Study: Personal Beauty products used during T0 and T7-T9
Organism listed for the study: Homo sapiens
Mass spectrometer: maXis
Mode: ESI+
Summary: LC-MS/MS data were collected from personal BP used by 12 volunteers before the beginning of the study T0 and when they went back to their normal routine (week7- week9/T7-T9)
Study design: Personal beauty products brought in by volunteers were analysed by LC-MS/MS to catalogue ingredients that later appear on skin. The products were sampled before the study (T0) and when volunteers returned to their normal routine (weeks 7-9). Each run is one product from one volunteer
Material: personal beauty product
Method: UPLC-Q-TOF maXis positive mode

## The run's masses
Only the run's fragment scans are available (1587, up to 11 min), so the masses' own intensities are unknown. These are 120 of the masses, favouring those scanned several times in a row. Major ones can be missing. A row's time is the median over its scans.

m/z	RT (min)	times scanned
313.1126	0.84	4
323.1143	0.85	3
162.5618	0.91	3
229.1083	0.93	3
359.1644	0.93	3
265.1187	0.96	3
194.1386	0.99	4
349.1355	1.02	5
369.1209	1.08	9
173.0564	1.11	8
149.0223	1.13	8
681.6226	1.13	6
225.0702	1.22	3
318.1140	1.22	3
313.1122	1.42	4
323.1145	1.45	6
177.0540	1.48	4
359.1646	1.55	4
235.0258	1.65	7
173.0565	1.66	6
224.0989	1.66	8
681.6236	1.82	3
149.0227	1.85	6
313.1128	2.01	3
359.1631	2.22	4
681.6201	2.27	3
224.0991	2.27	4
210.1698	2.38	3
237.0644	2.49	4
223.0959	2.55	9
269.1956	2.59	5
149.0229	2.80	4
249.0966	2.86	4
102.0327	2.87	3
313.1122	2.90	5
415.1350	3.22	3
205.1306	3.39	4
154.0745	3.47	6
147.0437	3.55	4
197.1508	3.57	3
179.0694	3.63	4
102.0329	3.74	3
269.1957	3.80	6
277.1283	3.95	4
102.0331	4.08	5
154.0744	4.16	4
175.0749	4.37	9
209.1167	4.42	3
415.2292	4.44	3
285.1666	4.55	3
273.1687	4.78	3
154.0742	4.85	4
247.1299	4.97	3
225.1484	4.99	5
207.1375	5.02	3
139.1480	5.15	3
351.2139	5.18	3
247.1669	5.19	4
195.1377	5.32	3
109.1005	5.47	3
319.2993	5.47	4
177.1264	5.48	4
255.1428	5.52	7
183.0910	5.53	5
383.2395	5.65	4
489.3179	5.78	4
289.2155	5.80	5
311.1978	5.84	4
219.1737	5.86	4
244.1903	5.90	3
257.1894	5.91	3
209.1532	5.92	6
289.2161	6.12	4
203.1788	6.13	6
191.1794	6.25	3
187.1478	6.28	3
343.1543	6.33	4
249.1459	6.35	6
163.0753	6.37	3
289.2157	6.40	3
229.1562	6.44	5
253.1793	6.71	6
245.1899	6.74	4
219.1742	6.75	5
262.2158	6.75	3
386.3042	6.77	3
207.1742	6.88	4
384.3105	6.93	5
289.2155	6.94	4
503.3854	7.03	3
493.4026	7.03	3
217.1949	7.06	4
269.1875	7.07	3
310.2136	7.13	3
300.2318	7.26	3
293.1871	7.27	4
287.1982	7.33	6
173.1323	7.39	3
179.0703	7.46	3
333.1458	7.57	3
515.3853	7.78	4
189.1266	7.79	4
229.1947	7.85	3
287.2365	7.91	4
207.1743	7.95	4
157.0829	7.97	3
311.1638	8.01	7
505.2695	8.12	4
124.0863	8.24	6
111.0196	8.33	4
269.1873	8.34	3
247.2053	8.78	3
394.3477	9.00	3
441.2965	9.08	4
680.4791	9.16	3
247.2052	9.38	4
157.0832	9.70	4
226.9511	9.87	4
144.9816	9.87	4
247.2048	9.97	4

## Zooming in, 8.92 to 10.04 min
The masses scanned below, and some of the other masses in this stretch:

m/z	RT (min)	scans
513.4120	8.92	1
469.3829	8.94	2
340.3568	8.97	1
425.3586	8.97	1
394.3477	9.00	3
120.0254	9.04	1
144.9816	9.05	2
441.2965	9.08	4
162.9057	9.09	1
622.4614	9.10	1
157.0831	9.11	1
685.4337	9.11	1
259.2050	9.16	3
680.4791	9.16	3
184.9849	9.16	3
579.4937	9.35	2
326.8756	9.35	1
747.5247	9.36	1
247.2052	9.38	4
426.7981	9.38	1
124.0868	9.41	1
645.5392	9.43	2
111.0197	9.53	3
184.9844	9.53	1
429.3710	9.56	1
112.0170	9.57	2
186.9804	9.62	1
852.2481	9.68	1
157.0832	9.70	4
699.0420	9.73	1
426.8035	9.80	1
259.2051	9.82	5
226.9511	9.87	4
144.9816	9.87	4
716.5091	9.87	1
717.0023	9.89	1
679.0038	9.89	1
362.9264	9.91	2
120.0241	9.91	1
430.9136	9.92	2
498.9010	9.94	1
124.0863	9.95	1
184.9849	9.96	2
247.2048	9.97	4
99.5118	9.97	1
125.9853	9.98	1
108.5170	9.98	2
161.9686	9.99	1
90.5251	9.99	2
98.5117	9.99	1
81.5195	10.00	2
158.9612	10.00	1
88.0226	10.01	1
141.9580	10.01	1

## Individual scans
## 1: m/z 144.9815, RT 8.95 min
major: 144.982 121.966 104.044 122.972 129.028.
Reads as inorganic or metal-containing ion. A better scan would help confirm this. Estimated probability 0.65.

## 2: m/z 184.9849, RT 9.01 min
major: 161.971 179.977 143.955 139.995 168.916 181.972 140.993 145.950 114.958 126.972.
Reads as inorganic or metal-containing ion. A better scan would help confirm this. Estimated probability 0.78.

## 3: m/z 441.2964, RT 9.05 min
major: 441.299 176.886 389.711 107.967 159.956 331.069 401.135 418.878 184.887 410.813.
Best ion formula, uncertain: C26H42NaO4+. This ion alone may not settle the call. Much of the strong signal is not assigned to this ion.

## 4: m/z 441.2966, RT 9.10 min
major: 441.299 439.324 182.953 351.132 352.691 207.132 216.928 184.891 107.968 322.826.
Best ion formula, uncertain: C26H42NaO4+. This ion alone may not settle the call. Much of the strong signal is not assigned to this ion.

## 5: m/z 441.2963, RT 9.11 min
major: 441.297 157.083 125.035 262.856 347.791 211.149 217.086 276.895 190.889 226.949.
Composition C26H42NaO4+; not identified further. This ion alone may not settle the call.

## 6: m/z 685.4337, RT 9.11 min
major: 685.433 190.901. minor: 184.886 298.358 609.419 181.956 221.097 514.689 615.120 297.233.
Best ion formula, uncertain: C42H63NaO4P+. This ion alone may not settle the call.

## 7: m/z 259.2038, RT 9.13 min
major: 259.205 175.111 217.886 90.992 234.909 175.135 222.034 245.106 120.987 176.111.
Best ion formula, uncertain: C18H27O+. A better scan would help confirm this. Much of the strong signal is not assigned to this ion.

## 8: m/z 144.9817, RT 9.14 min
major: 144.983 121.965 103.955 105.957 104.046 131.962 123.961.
Reads as inorganic or metal-containing ion. Estimated probability 0.80.

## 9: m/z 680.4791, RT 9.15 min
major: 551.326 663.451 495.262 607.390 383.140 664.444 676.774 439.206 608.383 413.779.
Best ion formula, uncertain: C42H67NO4P+.

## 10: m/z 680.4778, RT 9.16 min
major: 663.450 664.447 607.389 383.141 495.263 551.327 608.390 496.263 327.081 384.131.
Best ion formula, uncertain: C42H67NO4P+. A better scan would help confirm this. Estimated probability 0.84.
Annotated peaks: 664.447: C41H63NO4P+ (CH4 lost) | 663.450: C42H64O4P+ (NH3 lost) | 608.390: C37H55NO4P+ (C5H12 lost) | 607.389: C38H56O4P+ (C4H11N lost) | 551.327: C34H48O4P+ | 496.263: C29H39NO4P+ | 495.263: C30H40O4P+ | 383.141: C22H24O4P+

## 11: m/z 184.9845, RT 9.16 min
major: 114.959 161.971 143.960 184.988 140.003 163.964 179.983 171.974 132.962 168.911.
Reads as inorganic or metal-containing ion. A better scan would help confirm this. Estimated probability 0.75.

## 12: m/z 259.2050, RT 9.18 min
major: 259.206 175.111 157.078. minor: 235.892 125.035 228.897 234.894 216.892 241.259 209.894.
[M+H]+ of C18H26O; a weak lead is Tonalide, CC(=O)c1cc2c(cc1C)C(C)(C)C(C)CC2(C)C or something close to it.

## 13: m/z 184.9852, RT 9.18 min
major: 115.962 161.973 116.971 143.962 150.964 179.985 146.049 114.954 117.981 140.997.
Reads as inorganic or metal-containing ion. A better scan would help confirm this. Estimated probability 0.78.

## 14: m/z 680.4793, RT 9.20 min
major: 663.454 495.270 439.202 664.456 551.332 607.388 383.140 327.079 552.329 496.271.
[M+NH4]+ of C42H63O4P, probably Tris(2,4-di-tert-butylphenyl)phosphate, CC(C)(C)c1ccc(OP(=O)(Oc2ccc(C(C)(C)C)cc2C(C)(C)C)Oc2ccc(C(C)(C)C)cc2C(C)(C)C)c(C(C)(C)C)c1. Estimated probability 0.75.
Candidates for C42H63O4P [M+NH4]+, with the chance of each: Tris(2,4-di-tert-butylphenyl)phosphate, CC(C)(C)c1ccc(OP(=O)(Oc2ccc(C(C)(C)C)cc2C(C)(C)C)Oc2ccc(C(C)(C)C)cc2C(C)(C)C)c(C(C)(C)C)c1 (0.75) | other (0.25)
Annotated peaks: 663.454: C42H64O4P+ (NH3 lost) | 607.388: C38H56O4P+ (C4H11N lost) | 551.332: C34H48O4P+ | 495.270: C30H40O4P+ | 439.202: C26H32O4P+ | 383.140: C22H24O4P+

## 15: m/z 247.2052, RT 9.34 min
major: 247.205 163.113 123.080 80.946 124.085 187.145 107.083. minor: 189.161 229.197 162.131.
Composition C17H27O+; not identified further.

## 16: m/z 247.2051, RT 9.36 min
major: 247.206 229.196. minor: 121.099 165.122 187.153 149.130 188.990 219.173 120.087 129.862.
Best ion formula, uncertain: C17H27O+.

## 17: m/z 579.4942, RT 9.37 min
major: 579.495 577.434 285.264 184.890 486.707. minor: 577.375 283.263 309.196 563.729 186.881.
Best ion formula, uncertain: C36H67O5+. A better scan would help confirm this.

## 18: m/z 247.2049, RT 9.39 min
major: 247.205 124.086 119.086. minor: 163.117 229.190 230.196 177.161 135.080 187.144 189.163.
Composition C17H27O+; not identified further.

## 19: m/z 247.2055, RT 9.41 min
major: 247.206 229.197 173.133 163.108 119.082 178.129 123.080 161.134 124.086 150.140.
Composition C17H27O+; not identified further.

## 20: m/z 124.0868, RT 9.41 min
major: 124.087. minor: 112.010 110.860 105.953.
Composition C6H10N3+; not identified further. A better scan would help confirm this.

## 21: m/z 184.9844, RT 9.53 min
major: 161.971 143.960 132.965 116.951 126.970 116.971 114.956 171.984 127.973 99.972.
Reads as inorganic or metal-containing ion. A better scan would help confirm this. Estimated probability 0.76.

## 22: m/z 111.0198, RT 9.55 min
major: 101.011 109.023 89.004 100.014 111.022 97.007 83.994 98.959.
Best ion formula, uncertain: C2H8O3P+. A better scan would help confirm this. Much of the strong signal is not assigned to this ion.

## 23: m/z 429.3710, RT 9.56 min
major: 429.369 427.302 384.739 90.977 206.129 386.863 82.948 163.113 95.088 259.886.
Composition C29H49O2+; not identified further. A better scan would help confirm this. Much of the strong signal is not assigned to this ion.

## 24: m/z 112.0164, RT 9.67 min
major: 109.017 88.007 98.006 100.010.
Composition CH7NO3P+; not identified further. A better scan would help confirm this. Much of the strong signal is not assigned to this ion.

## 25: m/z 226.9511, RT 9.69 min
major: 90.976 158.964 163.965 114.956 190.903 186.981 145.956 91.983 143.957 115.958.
Reads as salt cluster ion. A better scan would help confirm this. Estimated probability 0.78.

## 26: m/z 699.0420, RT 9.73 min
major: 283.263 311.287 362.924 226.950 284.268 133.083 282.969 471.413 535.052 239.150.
No annotation.

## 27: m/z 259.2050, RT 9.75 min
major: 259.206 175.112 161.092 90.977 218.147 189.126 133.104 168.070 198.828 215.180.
Tentatively Tonalide, CC(=O)c1cc2c(cc1C)C(C)(C)C(C)CC2(C)C (C18H26O, [M+H]+).

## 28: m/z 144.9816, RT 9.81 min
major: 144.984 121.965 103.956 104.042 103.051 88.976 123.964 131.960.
Probably not a sample metabolite as such: iron adduct ion, FeC3H7NO2+. A better scan would help confirm this. Estimated probability 0.93.

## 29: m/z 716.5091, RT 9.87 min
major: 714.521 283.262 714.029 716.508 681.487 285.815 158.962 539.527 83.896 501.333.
Unknown.

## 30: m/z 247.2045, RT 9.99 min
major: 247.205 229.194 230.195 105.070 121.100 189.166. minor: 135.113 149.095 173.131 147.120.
Best ion formula, uncertain: C17H27O+.

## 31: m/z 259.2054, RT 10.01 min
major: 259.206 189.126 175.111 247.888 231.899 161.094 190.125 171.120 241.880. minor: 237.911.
Tentatively Tonalide, CC(=O)c1cc2c(cc1C)C(C)(C)C(C)CC2(C)C (C18H26O, [M+H]+).

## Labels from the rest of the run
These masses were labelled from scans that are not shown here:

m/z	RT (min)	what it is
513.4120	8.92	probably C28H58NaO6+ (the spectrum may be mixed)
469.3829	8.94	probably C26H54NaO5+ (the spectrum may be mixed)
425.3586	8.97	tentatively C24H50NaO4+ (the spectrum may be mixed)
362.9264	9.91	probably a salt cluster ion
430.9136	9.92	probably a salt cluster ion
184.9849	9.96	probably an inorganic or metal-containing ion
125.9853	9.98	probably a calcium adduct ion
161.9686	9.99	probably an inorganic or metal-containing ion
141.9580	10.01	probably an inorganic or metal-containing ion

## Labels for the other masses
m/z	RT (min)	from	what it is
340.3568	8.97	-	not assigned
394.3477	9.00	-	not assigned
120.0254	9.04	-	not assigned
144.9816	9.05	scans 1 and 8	probably an inorganic or metal-containing ion
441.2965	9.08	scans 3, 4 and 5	tentatively C26H42NaO4+ (the spectrum may be mixed)
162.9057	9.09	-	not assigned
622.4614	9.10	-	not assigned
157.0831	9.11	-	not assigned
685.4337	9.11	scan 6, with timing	probably [M+Na]+ of the molecule that gives 680.4791 (likely Tris(2,4-di-tert-butylphenyl)phosphate), usually a lab contaminant
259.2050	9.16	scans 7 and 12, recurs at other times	tentatively Tonalide or an isomer, C18H26O [M+H]+ (perhaps background, or a peak's tail)
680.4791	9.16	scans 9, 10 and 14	likely Tris(2,4-di-tert-butylphenyl)phosphate, C42H63O4P [M+NH4]+, usually a lab contaminant
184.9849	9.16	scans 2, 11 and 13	probably an inorganic or metal-containing ion
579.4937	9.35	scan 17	tentatively C36H67O5+
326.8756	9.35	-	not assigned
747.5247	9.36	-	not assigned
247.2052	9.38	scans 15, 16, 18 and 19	probably C17H27O+
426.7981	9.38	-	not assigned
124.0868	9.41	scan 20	probably C6H10N3+
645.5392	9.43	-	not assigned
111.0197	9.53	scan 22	tentatively C2H8O3P+ (the spectrum may be mixed)
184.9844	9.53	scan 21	probably an inorganic or metal-containing ion
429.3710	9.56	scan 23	probably C29H49O2+ (the spectrum may be mixed)
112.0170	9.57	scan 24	probably CH7NO3P+ (the spectrum may be mixed)
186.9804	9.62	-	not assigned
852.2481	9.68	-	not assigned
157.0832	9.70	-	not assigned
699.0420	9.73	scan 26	not assigned
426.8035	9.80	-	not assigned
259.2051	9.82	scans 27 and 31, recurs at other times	tentatively Tonalide, C18H26O [M+H]+ (perhaps background, or a peak's tail)
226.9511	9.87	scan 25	probably a salt cluster ion
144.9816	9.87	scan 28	probably an iron adduct ion
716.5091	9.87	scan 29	not assigned
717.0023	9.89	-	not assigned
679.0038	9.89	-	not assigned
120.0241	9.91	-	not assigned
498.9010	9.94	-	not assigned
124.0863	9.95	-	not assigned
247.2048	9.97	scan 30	tentatively C17H27O+
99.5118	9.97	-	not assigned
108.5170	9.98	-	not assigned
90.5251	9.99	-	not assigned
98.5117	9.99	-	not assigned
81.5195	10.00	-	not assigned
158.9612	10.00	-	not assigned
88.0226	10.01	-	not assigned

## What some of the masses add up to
- At 9.16 min, 2 masses probably come from one molecule, likely Tris(2,4-di-tert-butylphenyl)phosphate (C42H63O4P), usually a lab contaminant: 680.4791 [M+NH4]+ and 685.4337 [M+Na]+.